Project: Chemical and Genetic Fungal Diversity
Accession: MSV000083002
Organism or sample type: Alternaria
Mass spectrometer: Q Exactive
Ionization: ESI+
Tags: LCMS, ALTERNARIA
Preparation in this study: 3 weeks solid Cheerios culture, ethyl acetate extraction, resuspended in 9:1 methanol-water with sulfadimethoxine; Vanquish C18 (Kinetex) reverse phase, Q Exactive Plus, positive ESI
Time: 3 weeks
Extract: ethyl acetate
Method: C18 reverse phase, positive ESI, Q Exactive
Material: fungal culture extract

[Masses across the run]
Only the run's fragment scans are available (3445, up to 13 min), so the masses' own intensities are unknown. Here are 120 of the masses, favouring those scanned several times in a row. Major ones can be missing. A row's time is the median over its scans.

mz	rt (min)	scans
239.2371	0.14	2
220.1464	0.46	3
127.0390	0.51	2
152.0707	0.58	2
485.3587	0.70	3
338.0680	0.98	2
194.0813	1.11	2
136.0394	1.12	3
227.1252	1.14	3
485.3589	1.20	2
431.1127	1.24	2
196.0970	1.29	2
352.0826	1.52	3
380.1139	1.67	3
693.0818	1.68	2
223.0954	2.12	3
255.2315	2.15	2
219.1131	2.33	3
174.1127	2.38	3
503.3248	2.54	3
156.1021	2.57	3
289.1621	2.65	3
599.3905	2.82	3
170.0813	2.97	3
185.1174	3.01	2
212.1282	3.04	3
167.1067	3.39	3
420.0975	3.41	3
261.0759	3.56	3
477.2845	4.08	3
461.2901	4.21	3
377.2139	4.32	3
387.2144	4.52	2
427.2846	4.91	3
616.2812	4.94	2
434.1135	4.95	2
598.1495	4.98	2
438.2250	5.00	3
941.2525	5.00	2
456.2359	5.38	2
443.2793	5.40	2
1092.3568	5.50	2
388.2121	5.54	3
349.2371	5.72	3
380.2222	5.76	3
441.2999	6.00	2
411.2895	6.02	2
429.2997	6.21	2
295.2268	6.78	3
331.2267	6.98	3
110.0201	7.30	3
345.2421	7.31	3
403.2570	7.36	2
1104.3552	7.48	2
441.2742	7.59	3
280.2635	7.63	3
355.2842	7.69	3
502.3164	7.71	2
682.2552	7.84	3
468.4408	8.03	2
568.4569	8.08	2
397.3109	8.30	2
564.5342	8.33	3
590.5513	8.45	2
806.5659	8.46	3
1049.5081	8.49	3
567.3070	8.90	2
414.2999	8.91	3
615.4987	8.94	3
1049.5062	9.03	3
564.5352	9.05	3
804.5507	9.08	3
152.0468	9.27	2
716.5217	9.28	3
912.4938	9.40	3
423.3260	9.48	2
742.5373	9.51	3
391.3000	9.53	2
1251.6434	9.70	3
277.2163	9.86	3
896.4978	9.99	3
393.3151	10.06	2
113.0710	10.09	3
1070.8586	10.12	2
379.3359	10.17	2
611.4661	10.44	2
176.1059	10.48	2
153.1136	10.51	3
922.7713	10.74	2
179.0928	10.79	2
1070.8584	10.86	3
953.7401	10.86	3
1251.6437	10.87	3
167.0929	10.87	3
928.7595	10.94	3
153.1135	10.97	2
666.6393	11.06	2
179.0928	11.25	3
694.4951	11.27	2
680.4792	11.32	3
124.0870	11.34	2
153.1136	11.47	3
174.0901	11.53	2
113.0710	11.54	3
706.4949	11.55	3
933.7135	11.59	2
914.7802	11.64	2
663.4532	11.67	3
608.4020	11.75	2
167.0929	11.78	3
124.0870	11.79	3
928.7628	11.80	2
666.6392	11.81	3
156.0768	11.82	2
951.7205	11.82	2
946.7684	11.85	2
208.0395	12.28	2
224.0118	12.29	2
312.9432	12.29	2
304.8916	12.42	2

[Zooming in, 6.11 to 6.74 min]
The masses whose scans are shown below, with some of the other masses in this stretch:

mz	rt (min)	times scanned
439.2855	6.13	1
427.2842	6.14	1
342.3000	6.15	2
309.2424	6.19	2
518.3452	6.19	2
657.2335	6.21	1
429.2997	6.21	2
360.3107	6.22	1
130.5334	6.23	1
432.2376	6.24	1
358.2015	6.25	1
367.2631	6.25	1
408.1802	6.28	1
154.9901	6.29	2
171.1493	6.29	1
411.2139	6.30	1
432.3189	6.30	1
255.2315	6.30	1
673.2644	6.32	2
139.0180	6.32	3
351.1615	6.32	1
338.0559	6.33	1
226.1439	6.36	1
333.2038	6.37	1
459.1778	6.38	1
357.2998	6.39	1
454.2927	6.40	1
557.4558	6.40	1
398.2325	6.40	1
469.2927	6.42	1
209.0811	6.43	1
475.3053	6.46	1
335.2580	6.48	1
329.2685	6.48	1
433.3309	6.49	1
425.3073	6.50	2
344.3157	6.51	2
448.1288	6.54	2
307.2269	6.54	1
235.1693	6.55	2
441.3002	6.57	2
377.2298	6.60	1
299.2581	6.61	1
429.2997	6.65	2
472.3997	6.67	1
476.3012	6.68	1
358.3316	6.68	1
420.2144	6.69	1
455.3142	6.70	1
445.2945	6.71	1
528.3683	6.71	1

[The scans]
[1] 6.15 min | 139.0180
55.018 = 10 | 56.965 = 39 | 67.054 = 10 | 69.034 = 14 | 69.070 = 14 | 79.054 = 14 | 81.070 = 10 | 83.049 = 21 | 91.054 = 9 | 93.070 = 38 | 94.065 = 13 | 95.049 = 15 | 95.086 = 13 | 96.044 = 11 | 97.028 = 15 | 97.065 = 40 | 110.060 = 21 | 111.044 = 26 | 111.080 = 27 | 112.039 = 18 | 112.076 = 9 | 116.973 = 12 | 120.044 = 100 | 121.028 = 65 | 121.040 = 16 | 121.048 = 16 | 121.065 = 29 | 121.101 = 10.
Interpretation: Reads as calcium adduct ion (CaC4H7N2O+). This scan alone may not settle the call.

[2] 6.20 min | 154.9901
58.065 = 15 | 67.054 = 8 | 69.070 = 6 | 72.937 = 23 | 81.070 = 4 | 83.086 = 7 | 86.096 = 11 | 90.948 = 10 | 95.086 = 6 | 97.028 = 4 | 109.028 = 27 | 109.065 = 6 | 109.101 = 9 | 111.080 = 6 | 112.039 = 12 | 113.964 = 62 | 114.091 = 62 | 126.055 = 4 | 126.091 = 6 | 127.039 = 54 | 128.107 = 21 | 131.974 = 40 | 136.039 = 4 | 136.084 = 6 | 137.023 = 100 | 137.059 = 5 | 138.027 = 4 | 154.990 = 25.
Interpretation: Reads as iron adduct ion (FeC4H7N2O+). This scan alone may not settle the call.

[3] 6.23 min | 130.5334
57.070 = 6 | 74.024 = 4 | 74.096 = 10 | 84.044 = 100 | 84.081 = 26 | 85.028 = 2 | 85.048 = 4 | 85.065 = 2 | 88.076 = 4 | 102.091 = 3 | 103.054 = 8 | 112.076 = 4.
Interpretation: Unknown.

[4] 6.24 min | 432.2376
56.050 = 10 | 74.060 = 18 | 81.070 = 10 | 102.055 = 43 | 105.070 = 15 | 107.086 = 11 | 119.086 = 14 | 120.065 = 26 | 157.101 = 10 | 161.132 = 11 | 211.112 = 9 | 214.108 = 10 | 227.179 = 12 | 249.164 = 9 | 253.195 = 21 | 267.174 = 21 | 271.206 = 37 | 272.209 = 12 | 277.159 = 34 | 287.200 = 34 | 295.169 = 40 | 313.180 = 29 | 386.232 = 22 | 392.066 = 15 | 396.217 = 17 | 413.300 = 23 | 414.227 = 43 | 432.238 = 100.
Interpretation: Ion formula C24H34NO6+; adduct and structure open.
Annotated peaks: 56.050 = C3H6N+; 74.060 = C3H8NO+; 81.070 = C6H9+; 102.055 = C4H8NO2+; 105.070 = C8H9+; 107.086 = C8H11+; 119.086 = C9H11+; 120.065 = C4H10NO3+; 157.101 = C12H13+; 161.132 = C12H17+; 211.112 = C15H15O+; 214.108 = C10H16NO4+; 227.179 = C17H23+; 249.164 = C19H21+; 253.195 = C19H25+; 267.174 = C19H23O+; 271.206 = C19H27O+; 287.200 = C19H27O2+; 295.169 = C20H23O2+; 313.180 = C20H25O3+; 386.232 = C23H32NO4+ (loss of CH2O2); 396.217 = C24H30NO4+ (loss of 2 H2O); 414.227 = C24H32NO5+ (loss of H2O); 432.238 = C24H34NO6+ precursor

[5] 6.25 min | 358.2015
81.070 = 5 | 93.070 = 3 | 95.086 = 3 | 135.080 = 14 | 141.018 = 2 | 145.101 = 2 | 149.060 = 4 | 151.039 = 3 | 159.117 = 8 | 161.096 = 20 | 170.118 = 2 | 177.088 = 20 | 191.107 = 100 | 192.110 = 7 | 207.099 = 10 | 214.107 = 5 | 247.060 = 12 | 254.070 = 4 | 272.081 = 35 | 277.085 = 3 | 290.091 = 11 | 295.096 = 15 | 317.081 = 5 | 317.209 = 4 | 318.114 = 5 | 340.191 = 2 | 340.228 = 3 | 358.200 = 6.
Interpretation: [M+NH4]+ of C21H24O4: Bisphenol A diglycidyl ether, CC(C)(c1ccc(OCC2CO2)cc1)c1ccc(OCC2CO2)cc1, or an isomer much like it. Class: Benzene and substituted derivatives.
Annotated peaks: 81.070 = C6H9+; 135.080 = C9H11O+; 159.117 = C12H15+; 161.096 = C11H13O+; 191.107 = C12H15O2+; 214.107 = C10H16NO4+; 358.200 = C21H28NO4+ precursor
Possible structures for C21H24O4 [M+NH4]+ (probability): Bisphenol A diglycidyl ether, CC(C)(c1ccc(OCC2CO2)cc1)c1ccc(OCC2CO2)cc1: 48%; CC(C)(c1ccc(O)c(CC2CO2)c1)c1ccc(O)c(CC2CO2)c1: 7%; CC(C)(c1ccc(OCC2CO2)cc1)c1ccc(OC2COC2)cc1: 3%; something else: 42%

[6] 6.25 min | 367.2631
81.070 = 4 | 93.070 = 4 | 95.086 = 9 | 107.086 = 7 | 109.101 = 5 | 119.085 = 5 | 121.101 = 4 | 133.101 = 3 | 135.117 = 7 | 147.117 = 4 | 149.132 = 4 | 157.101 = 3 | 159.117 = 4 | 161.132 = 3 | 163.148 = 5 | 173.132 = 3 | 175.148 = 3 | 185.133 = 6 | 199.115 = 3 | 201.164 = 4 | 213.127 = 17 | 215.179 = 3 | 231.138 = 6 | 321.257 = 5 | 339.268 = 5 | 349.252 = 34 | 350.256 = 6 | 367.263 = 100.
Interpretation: Ion formula C25H35O2+; adduct and structure open. Class: Prenol lipids.
Annotated peaks: 81.070 = C6H9+; 93.070 = C7H9+; 95.086 = C7H11+; 107.086 = C8H11+; 109.101 = C8H13+; 119.085 = C9H11+; 121.101 = C9H13+; 133.101 = C10H13+; 135.117 = C10H15+; 147.117 = C11H15+; 149.132 = C11H17+; 157.101 = C12H13+; 159.117 = C12H15+; 161.132 = C12H17+; 163.148 = C12H19+; 173.132 = C13H17+; 175.148 = C13H19+; 185.133 = C14H17+; 201.164 = C15H21+; 213.127 = C15H17O+; 215.179 = C16H23+; 231.138 = C15H19O2+; 339.268 = C24H35O+ (loss of CO); 349.252 = C25H33O+ (loss of H2O); 367.263 = C25H35O2+ precursor

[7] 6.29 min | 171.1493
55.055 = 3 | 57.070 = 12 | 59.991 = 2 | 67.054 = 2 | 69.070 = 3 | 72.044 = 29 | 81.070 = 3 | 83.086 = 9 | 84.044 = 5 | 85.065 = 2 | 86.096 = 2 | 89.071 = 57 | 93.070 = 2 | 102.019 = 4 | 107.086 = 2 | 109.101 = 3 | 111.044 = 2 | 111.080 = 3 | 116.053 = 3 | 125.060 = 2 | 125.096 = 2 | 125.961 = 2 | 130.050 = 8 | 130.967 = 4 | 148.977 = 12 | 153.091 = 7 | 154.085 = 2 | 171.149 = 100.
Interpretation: C9H19N2O+; most likely C9H18N2O as [M+H]+. No structure assigned. This scan alone may not settle the call.
Annotated peaks: 55.055 = C4H7+; 57.070 = C4H9+; 69.070 = C5H9+; 72.044 = C3H6NO+ (loss of C6H13N); 81.070 = C6H9+ (loss of C3H10N2O); 83.086 = C6H11+ (loss of C3H8N2O); 84.044 = C4H6NO+ (loss of C5H13N); 89.071 = C3H9N2O+ (loss of C6H10); 109.101 = C8H13+ (loss of CH6N2O); 111.080 = C7H11O+ (loss of C2H8N2); 125.096 = C8H13O+ (loss of CH6N2); 171.149 = C9H19N2O+ precursor
Possible structures for C9H18N2O [M+H]+ (probability): 3-Cyclohexyl-1,1-dimethylurea, CN(C)C(=O)NC1CCCCC1: 14%; something else: 86%

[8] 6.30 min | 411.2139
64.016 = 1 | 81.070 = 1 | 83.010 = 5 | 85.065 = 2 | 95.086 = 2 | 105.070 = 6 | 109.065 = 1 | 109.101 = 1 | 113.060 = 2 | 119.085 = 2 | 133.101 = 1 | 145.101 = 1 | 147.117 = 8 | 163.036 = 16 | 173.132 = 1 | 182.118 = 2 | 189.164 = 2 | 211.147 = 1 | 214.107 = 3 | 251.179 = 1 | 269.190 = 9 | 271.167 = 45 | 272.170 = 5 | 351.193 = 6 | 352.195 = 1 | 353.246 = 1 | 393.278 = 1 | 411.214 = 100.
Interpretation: C23H32NaO5+; most likely C23H32O5 as [M+Na]+. No structure assigned.
Annotated peaks: 83.010 = C2H4NaO2+; 85.065 = C5H9O+; 105.070 = C8H9+; 147.117 = C11H15+; 163.036 = C7H8NaO3+; 269.190 = C19H25O+; 271.167 = C16H24NaO2+; 351.193 = C21H28NaO3+ (loss of C2H4O2); 411.214 = C23H32NaO5+ precursor
Possible structures for C23H32O5 [M+Na]+ (probability): Tricycloalternarene b, CC(=O)OCC(C)=CCCC(C)C1=CCC2(C)OC3=C(CC12)C(=O)C(O)CC3: 11%; something else: 89%

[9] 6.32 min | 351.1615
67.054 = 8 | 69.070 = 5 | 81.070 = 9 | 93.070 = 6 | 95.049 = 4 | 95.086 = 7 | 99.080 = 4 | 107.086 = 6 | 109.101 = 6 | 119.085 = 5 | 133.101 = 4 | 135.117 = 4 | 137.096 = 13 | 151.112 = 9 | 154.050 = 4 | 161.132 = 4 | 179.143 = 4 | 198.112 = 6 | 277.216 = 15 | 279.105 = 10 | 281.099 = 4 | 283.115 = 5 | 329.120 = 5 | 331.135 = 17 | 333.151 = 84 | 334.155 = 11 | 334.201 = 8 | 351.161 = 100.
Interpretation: The ion is best explained as C20H20FN4O+.
Annotated peaks: 67.054 = C5H7+; 69.070 = C5H9+; 81.070 = C6H9+; 93.070 = C7H9+; 95.049 = C6H7O+; 95.086 = C7H11+; 99.080 = C6H11O+; 107.086 = C8H11+; 109.101 = C8H13+; 119.085 = C9H11+; 135.117 = C10H15+; 137.096 = C9H13O+; 151.112 = C10H15O+; 161.132 = C12H17+; 279.105 = C16H12FN4+ (loss of C4H8O); 333.151 = C20H18FN4+ (loss of H2O); 351.161 = C20H20FN4O+ precursor

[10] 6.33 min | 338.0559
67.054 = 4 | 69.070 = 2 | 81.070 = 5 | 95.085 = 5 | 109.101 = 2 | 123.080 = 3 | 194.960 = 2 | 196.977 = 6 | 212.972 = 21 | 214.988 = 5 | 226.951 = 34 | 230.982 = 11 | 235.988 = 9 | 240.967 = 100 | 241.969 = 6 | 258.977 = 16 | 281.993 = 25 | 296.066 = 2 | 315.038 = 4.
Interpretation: Likely inorganic or metal-containing ion.

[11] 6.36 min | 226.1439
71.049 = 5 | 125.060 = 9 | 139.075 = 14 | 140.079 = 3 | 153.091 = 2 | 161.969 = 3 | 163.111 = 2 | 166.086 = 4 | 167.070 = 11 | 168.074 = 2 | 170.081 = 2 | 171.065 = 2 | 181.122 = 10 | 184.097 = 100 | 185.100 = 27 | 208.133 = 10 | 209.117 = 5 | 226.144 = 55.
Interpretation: Ion formula C12H20NO3+; adduct and structure open.
Annotated peaks: 71.049 = C4H7O+; 125.060 = C7H9O2+; 139.075 = C8H11O2+ (loss of C4H9NO); 167.070 = C9H11O3+ (loss of C3H9N); 181.122 = C11H17O2+ (loss of CH3NO); 184.097 = C9H14NO3+ (loss of C3H6); 208.133 = C12H18NO2+ (loss of H2O); 209.117 = C12H17O3+ (loss of NH3); 226.144 = C12H20NO3+ precursor

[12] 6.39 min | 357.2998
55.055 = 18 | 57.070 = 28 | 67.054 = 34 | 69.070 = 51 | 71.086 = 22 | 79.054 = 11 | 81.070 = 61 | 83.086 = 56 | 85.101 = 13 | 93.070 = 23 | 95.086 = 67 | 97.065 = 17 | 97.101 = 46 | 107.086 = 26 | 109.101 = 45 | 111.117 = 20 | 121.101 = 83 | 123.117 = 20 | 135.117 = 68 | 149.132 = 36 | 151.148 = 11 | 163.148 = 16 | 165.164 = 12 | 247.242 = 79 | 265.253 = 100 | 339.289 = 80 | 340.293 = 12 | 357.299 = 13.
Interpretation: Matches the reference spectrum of MG 18:1: C21H40O4, ion [M+H]+. Belongs to monoacylglycerol.
Annotated peaks: 55.055 = C4H7+; 57.070 = C4H9+; 67.054 = C5H7+; 69.070 = C5H9+; 71.086 = C5H11+; 79.054 = C6H7+; 81.070 = C6H9+; 83.086 = C6H11+; 85.101 = C6H13+; 93.070 = C7H9+; 95.086 = C7H11+; 97.065 = C6H9O+; 97.101 = C7H13+; 107.086 = C8H11+; 109.101 = C8H13+; 111.117 = C8H15+; 121.101 = C9H13+; 123.117 = C9H15+; 135.117 = C10H15+; 149.132 = C11H17+; 151.148 = C11H19+; 163.148 = C12H19+; 165.164 = C12H21+; 247.242 = C18H31+; 265.253 = C18H33O+ (loss of C3H8O3); 339.289 = C21H39O3+ (loss of H2O); 357.299 = C21H41O4+ precursor

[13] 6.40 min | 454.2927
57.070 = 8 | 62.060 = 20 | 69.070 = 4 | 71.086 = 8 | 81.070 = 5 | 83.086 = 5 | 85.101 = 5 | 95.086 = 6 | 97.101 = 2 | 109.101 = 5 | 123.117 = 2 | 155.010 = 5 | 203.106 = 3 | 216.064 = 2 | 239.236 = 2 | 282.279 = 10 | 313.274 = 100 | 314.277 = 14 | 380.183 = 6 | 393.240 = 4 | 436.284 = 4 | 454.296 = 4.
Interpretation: [M+H]+ of LPE 16:0, C21H44NO7P (rule-based lipid annotation).
Annotated peaks: 57.070 = C4H9+; 62.060 = C2H8NO+; 69.070 = C5H9+; 71.086 = C5H11+; 81.070 = C6H9+; 83.086 = C6H11+; 85.101 = C6H13+; 95.086 = C7H11+; 109.101 = C8H13+; 155.010 = C3H8O5P+; 282.279 = C18H36NO+; 313.274 = C19H37O3+; 393.240 = C19H38O6P+ (loss of C2H7NO); 454.296 = C21H45NO7P+ precursor

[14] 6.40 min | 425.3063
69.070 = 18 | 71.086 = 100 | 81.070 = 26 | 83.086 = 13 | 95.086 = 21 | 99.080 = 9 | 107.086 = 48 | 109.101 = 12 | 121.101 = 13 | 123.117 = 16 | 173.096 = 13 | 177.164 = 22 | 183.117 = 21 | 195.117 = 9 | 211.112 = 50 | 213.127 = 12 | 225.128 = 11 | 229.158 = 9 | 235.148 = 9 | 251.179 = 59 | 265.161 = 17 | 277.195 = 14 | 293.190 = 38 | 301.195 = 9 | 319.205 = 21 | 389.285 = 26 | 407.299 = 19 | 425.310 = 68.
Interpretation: Neutral losses: 2 H2O to 389.285. Candidate ion formulas, none certain: C28H41O3+, score 0.72. Under C28H41O3+: fragments: 389.285 C28H37O+, 293.190 C21H25O+, 277.195 C21H25+, 251.179 C19H23+, 235.148 C18H19+, 229.158 C16H21O+, 225.128 C16H17O+, 213.127 C15H17O+, 211.112 C15H15O+, 195.117 C15H15+, 183.117 C14H15+, 177.164 C13H21+, 173.096 C12H13O+, 123.117 C9H15+, 121.101 C9H13+, 109.101 C8H13+, 107.086 C8H11+, 99.080 C6H11O+, 95.086 C7H11+, 83.086 C6H11+, 81.070 C6H9+, 71.086 C5H11+, 69.070 C5H9+.

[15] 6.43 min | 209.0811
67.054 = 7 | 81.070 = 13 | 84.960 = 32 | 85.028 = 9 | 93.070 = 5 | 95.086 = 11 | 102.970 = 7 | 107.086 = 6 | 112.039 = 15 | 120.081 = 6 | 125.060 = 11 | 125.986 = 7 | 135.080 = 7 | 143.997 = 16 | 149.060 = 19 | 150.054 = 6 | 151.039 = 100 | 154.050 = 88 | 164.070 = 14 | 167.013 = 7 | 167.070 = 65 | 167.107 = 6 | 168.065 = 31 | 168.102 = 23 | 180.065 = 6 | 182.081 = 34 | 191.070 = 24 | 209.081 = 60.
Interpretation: C11H13O4+; most likely C11H12O4 as [M+H]+. No structure assigned.

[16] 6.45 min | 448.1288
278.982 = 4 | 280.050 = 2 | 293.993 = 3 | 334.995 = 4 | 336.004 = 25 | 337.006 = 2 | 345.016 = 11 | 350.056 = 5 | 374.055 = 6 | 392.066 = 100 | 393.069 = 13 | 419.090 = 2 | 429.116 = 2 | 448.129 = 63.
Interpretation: Likely metal adduct ion.

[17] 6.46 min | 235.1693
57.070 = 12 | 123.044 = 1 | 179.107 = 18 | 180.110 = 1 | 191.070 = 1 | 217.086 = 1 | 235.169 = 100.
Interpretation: Likely 3,5-Ditert-butyl-4-hydroxybenzaldehyde, CC(C)(C)c1cc(C=O)cc(C(C)(C)C)c1O (C15H22O2, [M+H]+).
Annotated peaks: 57.070 = C4H9+ from *C(C)(C)C; 123.044 = C7H7O2+; 179.107 = C11H15O2+ from *c1cc(C=O)cc(C(C)(C)C)c1O; 235.169 = C15H23O2+ precursor
Possible structures for C15H22O2 [M+H]+ (probability): 3,5-Ditert-butyl-4-hydroxybenzaldehyde, CC(C)(C)c1cc(C=O)cc(C(C)(C)C)c1O: 88%; 3,5-Di-tert-butylsalicylaldehyde, CC(C)(C)c1cc(C=O)c(O)c(C(C)(C)C)c1: 6%; something else: 6%

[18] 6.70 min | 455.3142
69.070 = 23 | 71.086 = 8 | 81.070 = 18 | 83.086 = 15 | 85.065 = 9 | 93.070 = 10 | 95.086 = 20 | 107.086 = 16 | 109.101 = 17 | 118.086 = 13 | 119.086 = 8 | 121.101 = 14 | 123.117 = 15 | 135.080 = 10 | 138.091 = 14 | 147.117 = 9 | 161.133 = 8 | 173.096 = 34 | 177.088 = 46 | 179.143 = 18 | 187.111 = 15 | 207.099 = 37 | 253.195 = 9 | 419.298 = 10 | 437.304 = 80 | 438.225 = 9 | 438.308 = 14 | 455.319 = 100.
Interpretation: Neutral losses: H2O to 437.304. Fragments with one fitting formula: 161.133 C12H17+, 147.117 C11H15+, 138.091 C8H12NO+, 135.080 C9H11O+, 123.117 C9H15+, 121.101 C9H13+, 119.086 C9H11+, 118.086 C5H12NO2+, 109.101 C8H13+, 107.086 C8H11+, 95.086 C7H11+, 93.070 C7H9+, 85.065 C5H9O+, 83.086 C6H11+, 81.070 C6H9+, 71.086 C5H11+, 69.070 C5H9+.

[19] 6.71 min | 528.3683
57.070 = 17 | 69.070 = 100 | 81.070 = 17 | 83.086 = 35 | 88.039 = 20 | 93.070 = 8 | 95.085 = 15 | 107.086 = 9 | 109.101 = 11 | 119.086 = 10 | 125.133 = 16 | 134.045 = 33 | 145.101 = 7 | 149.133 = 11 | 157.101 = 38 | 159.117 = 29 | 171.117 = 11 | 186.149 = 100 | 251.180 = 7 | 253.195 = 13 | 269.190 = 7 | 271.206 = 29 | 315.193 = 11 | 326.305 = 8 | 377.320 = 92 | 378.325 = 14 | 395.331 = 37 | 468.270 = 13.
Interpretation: Best ion formula, uncertain: C32H50NO5+. This ion alone may not settle the call.
Annotated peaks: 57.070 = C4H9+; 69.070 = C5H9+; 81.070 = C6H9+; 83.086 = C6H11+; 88.039 = C3H6NO2+; 93.070 = C7H9+; 95.085 = C7H11+; 107.086 = C8H11+; 109.101 = C8H13+; 119.086 = C9H11+; 125.133 = C9H17+; 134.045 = C4H8NO4+; 145.101 = C11H13+; 149.133 = C11H17+; 157.101 = C12H13+; 159.117 = C12H15+; 171.117 = C13H15+; 186.149 = C10H20NO2+; 251.180 = C19H23+; 253.195 = C19H25+; 269.190 = C19H25O+; 271.206 = C19H27O+; 326.305 = C20H40NO2+; 377.320 = C28H41+; 395.331 = C28H43O+

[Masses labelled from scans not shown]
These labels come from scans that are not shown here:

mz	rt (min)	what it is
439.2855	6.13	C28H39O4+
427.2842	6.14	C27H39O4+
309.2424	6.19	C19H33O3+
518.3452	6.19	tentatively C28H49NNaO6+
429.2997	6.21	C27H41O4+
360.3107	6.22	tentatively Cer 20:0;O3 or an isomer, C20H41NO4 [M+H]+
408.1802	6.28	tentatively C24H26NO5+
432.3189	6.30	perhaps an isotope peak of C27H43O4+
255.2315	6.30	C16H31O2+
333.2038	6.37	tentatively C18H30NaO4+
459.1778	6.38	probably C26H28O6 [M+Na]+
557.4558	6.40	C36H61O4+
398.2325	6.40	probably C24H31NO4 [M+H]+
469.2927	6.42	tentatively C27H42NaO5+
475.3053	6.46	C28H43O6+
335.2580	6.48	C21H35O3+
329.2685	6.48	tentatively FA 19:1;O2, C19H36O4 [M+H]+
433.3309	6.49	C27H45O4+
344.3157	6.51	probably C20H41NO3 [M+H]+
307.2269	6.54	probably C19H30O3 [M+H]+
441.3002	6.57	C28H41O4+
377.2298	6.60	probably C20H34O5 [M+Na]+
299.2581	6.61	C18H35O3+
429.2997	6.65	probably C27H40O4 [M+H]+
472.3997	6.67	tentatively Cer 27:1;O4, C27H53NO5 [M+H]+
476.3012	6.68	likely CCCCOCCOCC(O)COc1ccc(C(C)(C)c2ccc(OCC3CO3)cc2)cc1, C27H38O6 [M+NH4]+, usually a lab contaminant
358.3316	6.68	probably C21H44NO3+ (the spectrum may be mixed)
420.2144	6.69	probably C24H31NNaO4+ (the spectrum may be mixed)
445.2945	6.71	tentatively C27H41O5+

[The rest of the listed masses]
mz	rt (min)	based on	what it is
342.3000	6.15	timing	probably [M+H-H2O]+ of the molecule that gives 360.3107 (tentatively Cer 20:0;O3 or an isomer)
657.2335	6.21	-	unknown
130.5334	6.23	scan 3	unknown
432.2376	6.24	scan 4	C24H34NO6+
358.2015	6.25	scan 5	Bisphenol A diglycidyl ether or an isomer, C21H24O4 [M+NH4]+, usually a lab contaminant
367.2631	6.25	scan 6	C25H35O2+
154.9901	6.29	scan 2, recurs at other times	probably an iron adduct ion (perhaps background, or a peak's tail)
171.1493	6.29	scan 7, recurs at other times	probably C9H18N2O [M+H]+ (perhaps background, or a peak's tail)
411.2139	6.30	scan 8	probably C23H32O5 [M+Na]+
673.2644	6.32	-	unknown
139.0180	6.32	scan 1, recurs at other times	probably a calcium adduct ion (perhaps background, or a peak's tail)
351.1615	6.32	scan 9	C20H20FN4O+
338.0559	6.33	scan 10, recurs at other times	probably an inorganic or metal-containing ion (perhaps background, or a peak's tail)
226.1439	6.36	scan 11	C12H20NO3+
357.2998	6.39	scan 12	putatively MG 18:1, C21H40O4 [M+H]+
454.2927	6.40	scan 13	LPE 16:0, C21H44NO7P [M+H]+
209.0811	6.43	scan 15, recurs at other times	probably C11H12O4 [M+H]+ (perhaps background, or a peak's tail)
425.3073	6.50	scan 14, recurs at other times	unknown (perhaps background, or a peak's tail)
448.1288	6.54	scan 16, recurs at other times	probably a metal adduct ion (perhaps background, or a peak's tail)
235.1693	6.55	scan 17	likely 3,5-Ditert-butyl-4-hydroxybenzaldehyde, C15H22O2 [M+H]+, usually a lab contaminant
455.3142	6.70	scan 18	unknown
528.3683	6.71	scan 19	tentatively C32H50NO5+

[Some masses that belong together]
- At 6.22 min, 2 masses probably come from one molecule, tentatively Cer 20:0;O3 or an isomer (C20H41NO4): 360.3107 [M+H]+ and 342.3000 [M+H-H2O]+.